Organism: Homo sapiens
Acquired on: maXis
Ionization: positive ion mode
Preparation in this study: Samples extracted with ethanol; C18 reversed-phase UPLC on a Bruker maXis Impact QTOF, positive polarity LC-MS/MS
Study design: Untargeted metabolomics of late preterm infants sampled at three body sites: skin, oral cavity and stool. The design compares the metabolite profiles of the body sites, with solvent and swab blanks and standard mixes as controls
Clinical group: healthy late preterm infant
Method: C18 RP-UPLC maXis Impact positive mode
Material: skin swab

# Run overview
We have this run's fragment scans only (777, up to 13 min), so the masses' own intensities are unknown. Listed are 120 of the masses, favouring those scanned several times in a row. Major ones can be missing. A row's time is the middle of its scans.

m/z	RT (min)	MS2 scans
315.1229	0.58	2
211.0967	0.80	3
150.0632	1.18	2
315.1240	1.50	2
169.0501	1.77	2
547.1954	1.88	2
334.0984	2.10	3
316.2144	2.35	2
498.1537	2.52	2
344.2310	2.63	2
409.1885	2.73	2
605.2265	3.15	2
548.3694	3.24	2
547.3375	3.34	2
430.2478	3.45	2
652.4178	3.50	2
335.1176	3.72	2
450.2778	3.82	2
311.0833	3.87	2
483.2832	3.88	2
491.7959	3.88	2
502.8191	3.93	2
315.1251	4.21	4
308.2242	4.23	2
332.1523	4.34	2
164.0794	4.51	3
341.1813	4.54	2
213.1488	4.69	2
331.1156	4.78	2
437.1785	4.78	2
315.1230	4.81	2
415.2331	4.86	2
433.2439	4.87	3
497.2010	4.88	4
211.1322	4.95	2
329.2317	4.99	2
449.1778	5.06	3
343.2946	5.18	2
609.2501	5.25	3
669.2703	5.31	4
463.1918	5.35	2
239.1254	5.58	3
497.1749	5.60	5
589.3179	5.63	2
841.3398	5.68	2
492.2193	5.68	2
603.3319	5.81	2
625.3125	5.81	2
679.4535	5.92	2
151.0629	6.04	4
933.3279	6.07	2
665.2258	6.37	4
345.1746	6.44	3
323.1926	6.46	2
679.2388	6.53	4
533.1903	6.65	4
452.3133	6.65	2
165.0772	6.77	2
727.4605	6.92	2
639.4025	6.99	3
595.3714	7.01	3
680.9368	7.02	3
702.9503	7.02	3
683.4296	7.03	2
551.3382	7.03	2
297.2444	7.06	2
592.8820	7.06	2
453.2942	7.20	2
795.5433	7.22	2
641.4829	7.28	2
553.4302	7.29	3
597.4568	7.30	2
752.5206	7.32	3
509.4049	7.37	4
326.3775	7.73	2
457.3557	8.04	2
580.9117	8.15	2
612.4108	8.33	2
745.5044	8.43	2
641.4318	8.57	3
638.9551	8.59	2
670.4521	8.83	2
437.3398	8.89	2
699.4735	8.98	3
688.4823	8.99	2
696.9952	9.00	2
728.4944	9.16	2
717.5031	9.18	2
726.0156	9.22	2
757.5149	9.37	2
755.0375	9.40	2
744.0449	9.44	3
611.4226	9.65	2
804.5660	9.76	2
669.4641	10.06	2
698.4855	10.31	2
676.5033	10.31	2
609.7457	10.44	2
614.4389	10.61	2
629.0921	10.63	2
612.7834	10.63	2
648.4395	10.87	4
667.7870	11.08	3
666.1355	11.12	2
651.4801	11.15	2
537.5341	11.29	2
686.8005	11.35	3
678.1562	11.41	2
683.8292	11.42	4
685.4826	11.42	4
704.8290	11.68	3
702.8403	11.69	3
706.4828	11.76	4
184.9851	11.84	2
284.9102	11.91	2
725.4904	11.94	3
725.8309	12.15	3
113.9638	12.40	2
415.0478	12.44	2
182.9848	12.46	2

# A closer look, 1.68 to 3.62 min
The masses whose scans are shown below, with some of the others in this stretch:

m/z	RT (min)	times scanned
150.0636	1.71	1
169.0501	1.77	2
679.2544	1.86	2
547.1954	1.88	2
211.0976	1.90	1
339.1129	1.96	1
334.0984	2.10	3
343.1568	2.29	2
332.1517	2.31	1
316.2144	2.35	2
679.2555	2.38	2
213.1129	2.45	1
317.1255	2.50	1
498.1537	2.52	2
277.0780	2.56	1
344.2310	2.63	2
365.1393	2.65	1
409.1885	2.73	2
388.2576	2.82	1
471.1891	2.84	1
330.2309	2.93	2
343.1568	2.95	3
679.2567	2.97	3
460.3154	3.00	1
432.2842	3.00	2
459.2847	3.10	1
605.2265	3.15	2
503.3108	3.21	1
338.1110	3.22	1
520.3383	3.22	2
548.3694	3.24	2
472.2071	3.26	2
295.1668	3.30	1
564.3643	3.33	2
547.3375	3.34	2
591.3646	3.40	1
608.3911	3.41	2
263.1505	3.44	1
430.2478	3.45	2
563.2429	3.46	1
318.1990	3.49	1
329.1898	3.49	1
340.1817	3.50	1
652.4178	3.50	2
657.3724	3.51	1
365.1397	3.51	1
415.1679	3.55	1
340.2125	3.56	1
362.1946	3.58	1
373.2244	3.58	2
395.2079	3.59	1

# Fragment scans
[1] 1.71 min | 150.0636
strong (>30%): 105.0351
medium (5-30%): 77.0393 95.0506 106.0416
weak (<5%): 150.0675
Ion formula C9H9O2+; adduct and structure open. What was isolated is the M+1 isotope of that ion. Confidence 0.97.

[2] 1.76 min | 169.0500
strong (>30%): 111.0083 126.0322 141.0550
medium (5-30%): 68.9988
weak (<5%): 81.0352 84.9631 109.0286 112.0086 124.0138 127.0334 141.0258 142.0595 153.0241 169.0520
Tentatively 2,6-Dimethoxyquinone, COC1=CC(=O)C=C(OC)C1=O (C8H8O4, [M+H]+). Confidence 0.60. Likely class: Organooxygen compounds.
Chance of each structure for C8H8O4 [M+H]+: 2,6-Dimethoxyquinone, COC1=CC(=O)C=C(OC)C1=O, p=60% | 2,5-Dimethoxy-1,4-benzoquinone, COC1=CC(=O)C(OC)=CC1=O, p=14% | 4,5-dimethoxycyclohexa-3,5-diene-1,2-dione, COC1=CC(=O)C(=O)C=C1OC, p=5% | 3,5-dimethoxycyclohexa-3,5-diene-1,2-dione, COC1=CC(=O)C(=O)C(OC)=C1, p=4% | other, p=17%
Assigned peaks: m/z 68.9988 C3HO2+ | m/z 109.0286 C6H5O2+ (C2H4O2 lost) | m/z 111.0083 C5H3O3+ (C3H6O lost) | m/z 141.0550 C7H9O3+ (CO lost)

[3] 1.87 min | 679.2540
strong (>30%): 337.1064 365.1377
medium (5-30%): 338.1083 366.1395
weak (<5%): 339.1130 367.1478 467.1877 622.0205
Candidate ion formulas, none certain: C40H39O10+, score 0.19.

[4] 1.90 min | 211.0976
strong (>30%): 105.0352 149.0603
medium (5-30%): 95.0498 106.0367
Likely 2-(2-Hydroxyethoxy)ethyl benzoate, O=C(OCCOCCO)c1ccccc1 (C11H14O4, [M+H]+). Confidence 0.75. Likely class: Benzene and substituted derivatives.
Chance of each structure for C11H14O4 [M+H]+: 2-(2-Hydroxyethoxy)ethyl benzoate, O=C(OCCOCCO)c1ccccc1, p=75% | other, p=25%
Assigned peaks: m/z 95.0498 C6H7O+ | m/z 105.0352 C7H5O+ benzoyl | m/z 149.0603 C9H9O2+ (piece *CCOC(=O)c1ccccc1)

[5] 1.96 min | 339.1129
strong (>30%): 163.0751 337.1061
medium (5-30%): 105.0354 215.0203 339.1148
Tentatively Diethylene glycol dibenzoate, O=C(OCCOCCOC(=O)c1ccccc1)c1ccccc1 (C18H18O5, [M+Na]+). What was isolated is the M+2 isotope of that ion. Confidence 0.59.

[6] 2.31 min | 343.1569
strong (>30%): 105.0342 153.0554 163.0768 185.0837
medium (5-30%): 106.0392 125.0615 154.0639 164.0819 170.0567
Likely Di(propylene glycol) dibenzoate, CC(COCC(C)OC(=O)c1ccccc1)OC(=O)c1ccccc1 or a close isomer (C20H22O5, [M+H]+). Confidence 0.74.
Chance of each structure for C20H22O5 [M+H]+: Di(propylene glycol) dibenzoate, CC(COCC(C)OC(=O)c1ccccc1)OC(=O)c1ccccc1, p=41% | 2-(2-benzoyloxypropoxy)propyl benzoate, CC(COC(=O)c1ccccc1)OCC(C)OC(=O)c1ccccc1, p=19% | 3-(3-benzoyloxypropoxy)propyl benzoate, O=C(OCCCOCCCOC(=O)c1ccccc1)c1ccccc1, p=9% | 2-(1-benzoyloxypropan-2-yloxy)propyl benzoate, CC(COC(=O)c1ccccc1)OC(C)COC(=O)c1ccccc1, p=7% | other, p=24%
Assigned peaks: m/z 105.0342 C7H5O+ | m/z 125.0615 C7H9O2+ | m/z 153.0554 C8H9O3+ | m/z 163.0768 C10H11O2+

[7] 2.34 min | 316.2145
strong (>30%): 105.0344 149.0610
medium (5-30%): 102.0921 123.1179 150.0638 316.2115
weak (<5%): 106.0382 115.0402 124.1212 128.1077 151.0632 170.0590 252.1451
Likely formula C16H29NO5 ([M+H]+, ion C16H30NO5+). A better scan would help confirm this. Confidence 0.79.
Chance of each structure for C16H29NO5 [M+H]+: COC(=O)CCC(=O)OCCN1C(C)(C)CC(O)CC1(C)C, p=9% | CC1(C)CC(OC(=O)CCCC(=O)O)CC(C)(C)N1CCO (in silico), p=3% | other, p=88%
Assigned peaks: m/z 102.0921 C5H12NO+ | m/z 105.0344 C7H5O+ | m/z 123.1179 C9H15+ | m/z 149.0610 C9H9O2+ | m/z 316.2115 C16H30NO5+ precursor

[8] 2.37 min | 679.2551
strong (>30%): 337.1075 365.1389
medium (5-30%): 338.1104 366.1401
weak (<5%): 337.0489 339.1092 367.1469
Candidate ion formulas, none certain: C40H39O10+, score 0.14.

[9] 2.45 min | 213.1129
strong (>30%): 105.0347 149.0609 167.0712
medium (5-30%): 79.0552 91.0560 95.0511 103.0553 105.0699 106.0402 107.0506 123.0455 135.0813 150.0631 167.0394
Likely formula C11H16O4 ([M+H]+, ion C11H17O4+). A better scan would help confirm this. Confidence 0.79.
Chance of each structure for C11H16O4 [M+H]+: 4-(3-hydroxypropyl)-2,6-dimethoxyphenol, COc1cc(CCCO)cc(OC)c1O, p=10% | 2-[2-hydroxyethoxy(phenyl)methoxy]ethanol, OCCOC(OCCO)c1ccccc1, p=3% | other, p=87%
Assigned peaks: m/z 79.0552 C6H7+ | m/z 91.0560 C7H7+ | m/z 95.0511 C6H7O+ | m/z 103.0553 C8H7+ | m/z 105.0347 C7H5O+ | m/z 105.0699 C8H9+ | m/z 107.0506 C7H7O+ | m/z 123.0455 C7H7O2+ (C4H10O2 lost) | m/z 135.0813 C9H11O+ (C2H6O3 lost) | m/z 149.0609 C9H9O2+ | m/z 167.0712 C9H11O3+ (C2H6O lost)

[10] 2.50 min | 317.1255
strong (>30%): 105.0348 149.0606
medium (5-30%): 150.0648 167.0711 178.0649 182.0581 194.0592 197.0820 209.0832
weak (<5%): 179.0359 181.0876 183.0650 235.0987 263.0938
Likely formula C14H20O8 ([M+H]+, ion C14H21O8+). A better scan would help confirm this. Confidence 0.76.
Assigned peaks: m/z 105.0348 C7H5O+ | m/z 149.0606 C9H9O2+ | m/z 167.0711 C9H11O3+ | m/z 181.0876 C10H13O3+ | m/z 183.0650 C9H11O4+ | m/z 197.0820 C10H13O4+ | m/z 209.0832 C11H13O4+

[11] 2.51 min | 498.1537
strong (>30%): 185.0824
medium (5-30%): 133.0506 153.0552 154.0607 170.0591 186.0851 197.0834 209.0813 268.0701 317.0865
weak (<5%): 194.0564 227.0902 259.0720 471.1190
Ion formula probably C19H29N3NaO9S+. This ion alone may not settle the call. Confidence 0.59.
Assigned peaks: m/z 133.0506 C5H9O4+ | m/z 153.0552 C8H9O3+ | m/z 185.0824 C9H13O4+

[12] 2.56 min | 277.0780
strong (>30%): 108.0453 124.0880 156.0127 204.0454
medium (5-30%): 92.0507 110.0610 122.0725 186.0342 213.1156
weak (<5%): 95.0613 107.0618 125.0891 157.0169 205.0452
Likely formula C12H12N4O2S ([M+H]+, ion C12H13N4O2S+). Confidence 0.86. Likely class: Benzene and substituted derivatives.
Assigned peaks: m/z 92.0507 C6H6N+ | m/z 108.0453 C6H6NO+ | m/z 110.0610 C6H8NO+ | m/z 122.0725 C6H8N3+ | m/z 124.0880 C6H10N3+ | m/z 156.0127 C6H6NO2S+ | m/z 186.0342 C6H8N3O2S+ (C6H5N lost) | m/z 213.1156 C12H13N4+ (O2S lost)

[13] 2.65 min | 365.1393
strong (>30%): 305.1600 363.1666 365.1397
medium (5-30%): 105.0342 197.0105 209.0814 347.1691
Ion formula probably C20H22NaO5+. This ion alone may not settle the call. Some main peaks are unassigned, so the spectrum may be mixed.

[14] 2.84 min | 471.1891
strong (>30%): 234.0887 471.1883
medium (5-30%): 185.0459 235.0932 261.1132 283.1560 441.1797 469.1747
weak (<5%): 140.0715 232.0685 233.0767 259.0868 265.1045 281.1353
Likely formula C20H32O11 ([M+Na]+, ion C20H32NaO11+). A better scan would help confirm this. Confidence 0.82.
Chance of each structure for C20H32O11 [M+Na]+: COc1cc(OC(CO)COC2OC(CO)C(O)C(O)C2O)c(OC)cc1CCCO, p=23% | COc1cc(CCCO)cc(OC)c1OC(CO)COC1OC(CO)C(O)C(O)C1O (in silico), p=10% | other, p=67%
Assigned peaks: m/z 185.0459 C8H9O5+ | m/z 233.0767 C11H14NaO4+ | m/z 261.1132 C13H18NaO4+ | m/z 281.1353 C13H22NaO5+ | m/z 283.1560 C15H23O5+ | m/z 471.1883 C20H32NaO11+ precursor

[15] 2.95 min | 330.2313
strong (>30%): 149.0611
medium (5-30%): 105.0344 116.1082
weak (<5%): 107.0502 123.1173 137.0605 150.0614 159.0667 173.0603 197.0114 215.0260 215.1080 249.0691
Candidate ion formulas, none certain: C16H33N3O2P+, score 0.29; C17H32NO5+, score 0.11.

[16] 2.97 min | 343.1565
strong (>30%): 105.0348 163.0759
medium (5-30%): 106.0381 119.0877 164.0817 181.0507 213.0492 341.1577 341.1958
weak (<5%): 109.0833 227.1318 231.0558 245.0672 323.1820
Tentatively Di(propylene glycol) dibenzoate, CC(COCC(C)OC(=O)c1ccccc1)OC(=O)c1ccccc1 (C20H22O5, [M+H]+). Confidence 0.59. Likely class: Benzene and substituted derivatives.
Chance of each structure for C20H22O5 [M+H]+: Di(propylene glycol) dibenzoate, CC(COCC(C)OC(=O)c1ccccc1)OC(=O)c1ccccc1, p=59% | 2-(2-benzoyloxypropoxy)propyl benzoate, CC(COC(=O)c1ccccc1)OCC(C)OC(=O)c1ccccc1, p=11% | 3-(3-benzoyloxypropoxy)propyl benzoate, O=C(OCCCOCCCOC(=O)c1ccccc1)c1ccccc1, p=10% | 2-(1-benzoyloxypropan-2-yloxy)propyl benzoate, CC(COC(=O)c1ccccc1)OC(C)COC(=O)c1ccccc1, p=9% | other, p=11%
Assigned peaks: m/z 105.0348 C7H5O+ | m/z 163.0759 C10H11O2+ | m/z 181.0507 C9H9O4+

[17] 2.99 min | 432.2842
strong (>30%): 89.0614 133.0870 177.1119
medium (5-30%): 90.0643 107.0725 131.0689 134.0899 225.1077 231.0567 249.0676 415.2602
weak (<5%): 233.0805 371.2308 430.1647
Likely Nonaethylene glycol, OCCOCCOCCOCCOCCOCCOCCOCCOCCO (C18H38O10, [M+NH4]+). Confidence 0.85. Likely class: Organooxygen compounds.
Chance of each structure for C18H38O10 [M+NH4]+: Nonaethylene glycol, OCCOCCOCCOCCOCCOCCOCCOCCOCCO, p=85% | other, p=15%
Assigned peaks: m/z 89.0614 C4H9O2+ (piece *CCOCCO) | m/z 131.0689 C6H11O3+ | m/z 133.0870 C6H13O3+ (piece *CCOCCOCCO) | m/z 177.1119 C8H17O4+ (piece *CCOCCOCCOCCO) | m/z 371.2308 C16H35O9+ (piece *OCCOCCOCCOCCOCCOCCOCCOCCO)

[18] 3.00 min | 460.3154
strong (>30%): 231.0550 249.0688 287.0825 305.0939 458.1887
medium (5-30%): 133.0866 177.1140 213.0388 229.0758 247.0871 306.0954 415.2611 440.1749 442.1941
Ion formula probably C20H46NO10+. A better scan would help confirm this. Some main peaks are unassigned, so the spectrum may be mixed.

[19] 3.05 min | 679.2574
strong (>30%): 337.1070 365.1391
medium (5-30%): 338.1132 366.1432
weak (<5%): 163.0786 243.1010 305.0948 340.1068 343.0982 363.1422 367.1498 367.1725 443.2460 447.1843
Candidate ion formulas, none certain: C33H43O15+, score 0.35.

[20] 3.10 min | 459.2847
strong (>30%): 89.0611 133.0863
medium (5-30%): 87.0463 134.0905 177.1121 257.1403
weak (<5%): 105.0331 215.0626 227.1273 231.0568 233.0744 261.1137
Likely decaethylene glycol, OCCOCCOCCOCCOCCOCCOCCOCCOCCOCCO (C20H42O11, [M+H]+). Confidence 0.85. Likely class: Organooxygen compounds.
Chance of each structure for C20H42O11 [M+H]+: decaethylene glycol, OCCOCCOCCOCCOCCOCCOCCOCCOCCOCCO, p=85% | other, p=15%
Assigned peaks: m/z 89.0611 C4H9O2+ (piece *CCOCCO) | m/z 105.0331 C7H5O+ | m/z 133.0863 C6H13O3+ (piece *CCOCCOCCO) | m/z 177.1121 C8H17O4+ (piece *CCOCCOCCOCCO) | m/z 227.1273 C12H19O4+

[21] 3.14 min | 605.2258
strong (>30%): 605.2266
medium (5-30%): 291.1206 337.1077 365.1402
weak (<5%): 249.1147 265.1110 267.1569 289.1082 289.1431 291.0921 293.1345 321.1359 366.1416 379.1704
Ion formula probably C28H38NaO13+. Confidence 0.51.
Chance of each structure for C28H38O13 [M+Na]+: Lyoniresinol 9'-glucoside, COc1cc(C2c3c(cc(OC)c(O)c3OC)CC(CO)C2COC2OC(CO)C(O)C(O)C2O)cc(OC)c1O, p=20% | other, p=80%
Assigned peaks: m/z 249.1147 C14H17O4+ | m/z 291.0921 C8H19O11+ | m/z 321.1359 C17H21O6+ | m/z 605.2266 C28H38NaO13+ precursor

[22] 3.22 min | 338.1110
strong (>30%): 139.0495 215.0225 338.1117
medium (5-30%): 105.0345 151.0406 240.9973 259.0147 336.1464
Ion formula probably C18H18NaO5+. What was isolated is the M+1 isotope of that ion.

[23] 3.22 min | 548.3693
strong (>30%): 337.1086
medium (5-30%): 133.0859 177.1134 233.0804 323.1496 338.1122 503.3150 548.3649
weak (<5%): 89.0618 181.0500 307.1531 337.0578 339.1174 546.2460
Ion formula probably C24H54NO12+. A better scan would help confirm this. Some main peaks are unassigned, so the spectrum may be mixed.

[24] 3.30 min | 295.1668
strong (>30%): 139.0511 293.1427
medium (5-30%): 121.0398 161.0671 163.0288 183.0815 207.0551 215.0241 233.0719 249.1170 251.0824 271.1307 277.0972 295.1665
Likely formula C15H22N2O4 ([M+H]+, ion C15H23N2O4+). A better scan would help confirm this. Confidence 0.80.
Assigned peaks: m/z 121.0398 C6H5N2O+ | m/z 139.0511 C6H7N2O2+ | m/z 183.0815 C13H11O+ | m/z 295.1665 C15H23N2O4+ precursor

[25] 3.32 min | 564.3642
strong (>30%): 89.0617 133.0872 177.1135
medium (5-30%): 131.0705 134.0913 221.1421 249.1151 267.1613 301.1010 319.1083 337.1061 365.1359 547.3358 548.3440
C24H50O13, [M+NH4]+: dodecaethylene glycol or an isomer (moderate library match). OCCOCCOCCOCCOCCOCCOCCOCCOCCOCCOCCOCCO. Belongs to Organooxygen compounds.
Assigned peaks: m/z 89.0617 C4H9O2+ | m/z 131.0705 C6H11O3+ | m/z 133.0872 C6H13O3+ | m/z 177.1135 C8H17O4+ | m/z 547.3358 C24H51O13+ (NH3 lost)

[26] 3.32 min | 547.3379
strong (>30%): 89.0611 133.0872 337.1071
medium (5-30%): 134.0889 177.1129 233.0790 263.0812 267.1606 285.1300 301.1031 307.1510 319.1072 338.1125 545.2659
Comes out with scan 25, and the two masses fit one molecule, C24H50O13, as [M+NH4]+ there and [M+H]+ here. That would make the ion C24H51O13+.
Assigned peaks: m/z 89.0611 C4H9O2+ | m/z 133.0872 C6H13O3+ | m/z 177.1129 C8H17O4+ | m/z 233.0790 C13H13O4+ | m/z 267.1606 C15H23O4+

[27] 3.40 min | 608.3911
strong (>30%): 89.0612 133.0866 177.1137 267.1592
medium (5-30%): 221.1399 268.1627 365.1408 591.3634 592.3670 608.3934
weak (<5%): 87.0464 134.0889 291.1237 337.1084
Likely HO-PEG13-OH, OCCOCCOCCOCCOCCOCCOCCOCCOCCOCCOCCOCCOCCO (C26H54O14, [M+NH4]+). Confidence 0.72.
Chance of each structure for C26H54O14 [M+NH4]+: HO-PEG13-OH, OCCOCCOCCOCCOCCOCCOCCOCCOCCOCCOCCOCCOCCO, p=72% | other, p=28%
Assigned peaks: m/z 89.0612 C4H9O2+ (piece *CCOCCO) | m/z 133.0866 C6H13O3+ (piece *CCOCCOCCO) | m/z 177.1137 C8H17O4+ (piece *CCOCCOCCOCCO) | m/z 221.1399 C10H21O5+ (piece *CCOCCOCCOCCOCCO) | m/z 267.1592 C15H23O4+ | m/z 291.1237 C16H19O5+ | m/z 591.3634 C26H55O14+ (NH3 lost) | m/z 608.3934 C26H58NO14+ precursor

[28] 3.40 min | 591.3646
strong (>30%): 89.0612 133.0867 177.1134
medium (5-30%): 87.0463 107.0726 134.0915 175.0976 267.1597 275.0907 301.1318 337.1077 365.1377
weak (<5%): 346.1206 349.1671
Elutes with scan 27, and together they fit one molecule, C26H54O14, as [M+NH4]+ there and [M+H]+ here. Likely HO-PEG13-OH, OCCOCCOCCOCCOCCOCCOCCOCCOCCOCCOCCOCCOCCO (C26H54O14, [M+H]+). Confidence 0.71. Likely class: Organooxygen compounds. A better scan would help confirm this.
Chance of each structure for C26H54O14 [M+H]+: HO-PEG13-OH, OCCOCCOCCOCCOCCOCCOCCOCCOCCOCCOCCOCCOCCO, p=71% | other, p=29%
Assigned peaks: m/z 89.0612 C4H9O2+ (piece *CCOCCO) | m/z 133.0867 C6H13O3+ (piece *CCOCCOCCO) | m/z 175.0976 C8H15O4+ | m/z 177.1134 C8H17O4+ (piece *CCOCCOCCOCCO) | m/z 267.1597 C15H23O4+ | m/z 275.0907 C15H15O5+ | m/z 301.1318 C14H21O7+

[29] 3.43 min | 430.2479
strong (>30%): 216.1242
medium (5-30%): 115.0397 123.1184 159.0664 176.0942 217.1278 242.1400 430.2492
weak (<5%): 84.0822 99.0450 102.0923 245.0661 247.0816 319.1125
Likely COC(=O)CCC(=O)OCCN1C(C)(C)CC(OC(=O)CCC(=O)OC)CC1(C)C (C21H35NO8, [M+H]+). Confidence 0.78. Likely class: Carboxylic acids and derivatives.
Chance of each structure for C21H35NO8 [M+H]+: COC(=O)CCC(=O)OCCN1C(C)(C)CC(OC(=O)CCC(=O)OC)CC1(C)C, p=78% | other, p=22%
Assigned peaks: m/z 115.0397 C5H7O3+ (piece *C(=O)CCC(=O)OC) | m/z 123.1184 C9H15+ | m/z 159.0664 C7H11O4+ (piece *CCOC(=O)CCC(=O)OC) | m/z 216.1242 C10H18NO4+ | m/z 242.1400 C12H20NO4+ | m/z 430.2492 C21H36NO8+ precursor

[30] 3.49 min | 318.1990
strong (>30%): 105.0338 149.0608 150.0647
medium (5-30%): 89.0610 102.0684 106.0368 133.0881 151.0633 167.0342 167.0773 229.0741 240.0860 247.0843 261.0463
Low-mass fragments fit 89.0610 C4H9O2+.

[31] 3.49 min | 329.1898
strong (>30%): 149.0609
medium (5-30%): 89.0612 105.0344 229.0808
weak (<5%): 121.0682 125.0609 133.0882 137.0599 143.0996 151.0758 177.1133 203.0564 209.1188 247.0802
Candidate ion formulas, none certain: C16H29N2O3S+, score 0.15. Low-mass fragments fit 89.0612 C4H9O2+.

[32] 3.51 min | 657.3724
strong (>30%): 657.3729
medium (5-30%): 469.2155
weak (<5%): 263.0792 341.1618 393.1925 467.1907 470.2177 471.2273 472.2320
Ion formula probably C28H58NaO15+. This ion alone may not settle the call.

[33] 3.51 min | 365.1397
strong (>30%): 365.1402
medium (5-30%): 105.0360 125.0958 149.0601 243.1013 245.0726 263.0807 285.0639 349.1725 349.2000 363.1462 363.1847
Ion formula probably C20H22NaO5+. A better scan would help confirm this.

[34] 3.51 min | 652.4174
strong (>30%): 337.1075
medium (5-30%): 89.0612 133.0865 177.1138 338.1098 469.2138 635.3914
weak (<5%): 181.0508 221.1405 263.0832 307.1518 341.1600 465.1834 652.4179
Ion formula probably C28H62NO15+. A better scan would help confirm this.

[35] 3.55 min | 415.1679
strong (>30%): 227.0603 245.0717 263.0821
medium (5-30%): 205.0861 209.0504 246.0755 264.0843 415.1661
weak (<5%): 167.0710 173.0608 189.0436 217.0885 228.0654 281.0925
Ion formula probably C30H23O2+. Possibly formed in the source. Some main peaks are unassigned, so the spectrum may be mixed.

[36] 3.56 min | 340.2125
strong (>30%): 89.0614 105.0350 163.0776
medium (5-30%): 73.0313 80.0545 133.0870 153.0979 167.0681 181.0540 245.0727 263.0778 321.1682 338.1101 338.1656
Low-mass fragments fit 89.0614 C4H9O2+.

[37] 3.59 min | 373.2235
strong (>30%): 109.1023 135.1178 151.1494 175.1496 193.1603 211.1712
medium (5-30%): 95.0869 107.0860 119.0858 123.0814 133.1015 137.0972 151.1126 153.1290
Likely formula C19H32O7 ([M+H]+, ion C19H33O7+). Confidence 0.97. Likely class: Fatty Acyls.
Chance of each structure for C19H32O7 [M+H]+: CC1=CC(=O)CC(C)(C)C1CCC(C)OC1OC(CO)C(O)C(O)C1O, p=12% | other, p=88%
Assigned peaks: m/z 95.0869 C7H11+ | m/z 107.0860 C8H11+ | m/z 109.1023 C8H13+ | m/z 119.0858 C9H11+ | m/z 123.0814 C8H11O+ | m/z 133.1015 C10H13+ | m/z 135.1178 C10H15+ | m/z 137.0972 C9H13O+ | m/z 151.1126 C10H15O+ | m/z 151.1494 C11H19+ | m/z 153.1290 C10H17O+ | m/z 175.1496 C13H19+ | m/z 193.1603 C13H21O+ | m/z 211.1712 C13H23O2+

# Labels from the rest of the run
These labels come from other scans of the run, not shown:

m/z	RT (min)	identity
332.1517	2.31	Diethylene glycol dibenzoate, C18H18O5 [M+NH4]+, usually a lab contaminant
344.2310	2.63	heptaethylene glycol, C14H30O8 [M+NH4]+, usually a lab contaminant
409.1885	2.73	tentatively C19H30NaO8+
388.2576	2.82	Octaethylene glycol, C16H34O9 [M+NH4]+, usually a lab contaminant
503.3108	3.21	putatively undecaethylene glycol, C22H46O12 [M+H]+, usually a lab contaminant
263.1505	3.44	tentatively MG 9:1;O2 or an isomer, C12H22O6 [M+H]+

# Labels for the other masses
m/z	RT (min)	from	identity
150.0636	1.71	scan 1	perhaps an isotope peak of C9H9O2+
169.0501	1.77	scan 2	tentatively 2,6-Dimethoxyquinone, C8H8O4 [M+H]+
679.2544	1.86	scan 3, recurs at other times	unassigned (perhaps background, or a peak's tail)
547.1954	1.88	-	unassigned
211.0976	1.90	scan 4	likely 2-(2-Hydroxyethoxy)ethyl benzoate, C11H14O4 [M+H]+, usually a lab contaminant
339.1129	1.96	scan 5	perhaps an isotope peak of C18H18NaO5+
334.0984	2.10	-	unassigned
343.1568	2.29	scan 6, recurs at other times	likely Di(propylene glycol) dibenzoate or an isomer, C20H22O5 [M+H]+, usually a lab contaminant (perhaps background, or a peak's tail)
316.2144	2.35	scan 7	probably C16H29NO5 [M+H]+
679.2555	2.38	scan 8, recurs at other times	unassigned (perhaps background, or a peak's tail)
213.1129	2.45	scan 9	probably C11H16O4 [M+H]+
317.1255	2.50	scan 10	probably C14H20O8 [M+H]+
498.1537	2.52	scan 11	tentatively C19H29N3NaO9S+
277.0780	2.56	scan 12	probably C12H12N4O2S [M+H]+
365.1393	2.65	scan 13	tentatively C20H22NaO5+ (the spectrum may be mixed)
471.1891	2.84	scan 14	probably C20H32O11 [M+Na]+
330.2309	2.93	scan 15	unassigned
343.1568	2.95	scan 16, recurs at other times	tentatively Di(propylene glycol) dibenzoate, C20H22O5 [M+H]+, usually a lab contaminant (perhaps background, or a peak's tail)
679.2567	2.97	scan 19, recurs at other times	unassigned (perhaps background, or a peak's tail)
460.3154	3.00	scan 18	tentatively C20H46NO10+ (the spectrum may be mixed)
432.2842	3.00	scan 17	likely Nonaethylene glycol, C18H38O10 [M+NH4]+, usually a lab contaminant
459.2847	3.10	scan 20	likely decaethylene glycol, C20H42O11 [M+H]+, usually a lab contaminant
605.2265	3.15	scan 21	tentatively C28H38NaO13+
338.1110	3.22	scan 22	perhaps an isotope peak of C18H18NaO5+
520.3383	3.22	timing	probably [M+NH4]+ of the molecule that gives 503.3108 (putatively undecaethylene glycol), usually a lab contaminant
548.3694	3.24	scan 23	tentatively C24H54NO12+ (the spectrum may be mixed)
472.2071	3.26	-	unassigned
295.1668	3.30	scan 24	probably C15H22N2O4 [M+H]+
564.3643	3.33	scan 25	tentatively dodecaethylene glycol or an isomer, C24H50O13 [M+NH4]+, usually a lab contaminant
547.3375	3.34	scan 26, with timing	probably [M+H]+ of the molecule that gives 564.3643 (tentatively dodecaethylene glycol or an isomer), usually a lab contaminant
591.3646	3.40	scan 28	likely HO-PEG13-OH, C26H54O14 [M+H]+, usually a lab contaminant
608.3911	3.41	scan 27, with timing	probably [M+NH4]+ of the molecule that gives 591.3646 (likely HO-PEG13-OH), usually a lab contaminant
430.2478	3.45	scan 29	likely COC(=O)CCC(=O)OCCN1C(C)(C)CC(OC(=O)CCC(=O)OC)CC1(C)C, C21H35NO8 [M+H]+, usually a lab contaminant
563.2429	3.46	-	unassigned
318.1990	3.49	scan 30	unassigned
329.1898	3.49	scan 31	unassigned
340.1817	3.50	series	likely an ethoxylated polymer, one of a series with steps of C2H4O
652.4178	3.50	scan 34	tentatively C28H62NO15+
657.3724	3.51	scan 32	tentatively C28H58NaO15+
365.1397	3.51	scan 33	tentatively C20H22NaO5+
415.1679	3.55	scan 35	tentatively C30H23O2+ (the spectrum may be mixed)
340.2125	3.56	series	likely an ethoxylated polymer, one of a series with steps of C2H4O
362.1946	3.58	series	likely an ethoxylated polymer, one of a series with steps of C2H4O
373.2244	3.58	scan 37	probably C19H32O7 [M+H]+
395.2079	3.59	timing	probably [M+Na]+ of the molecule that gives 373.2244 (C19H32O7)

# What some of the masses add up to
- At 3.21 min, 2 masses probably come from one molecule, putatively undecaethylene glycol (C22H46O12), usually a lab contaminant: 503.3108 [M+H]+ and 520.3383 [M+NH4]+.
- At 3.33 min, 2 masses probably come from one molecule, tentatively dodecaethylene glycol or an isomer (C24H50O13), usually a lab contaminant: 564.3643 [M+NH4]+ and 547.3375 [M+H]+.
- At 3.40 min, 2 masses probably come from one molecule, likely HO-PEG13-OH (C26H54O14), usually a lab contaminant: 591.3646 [M+H]+ and 608.3911 [M+NH4]+.
- At 3.58 min, 2 masses probably come from one molecule, C19H32O7: 373.2244 [M+H]+ and 395.2079 [M+Na]+.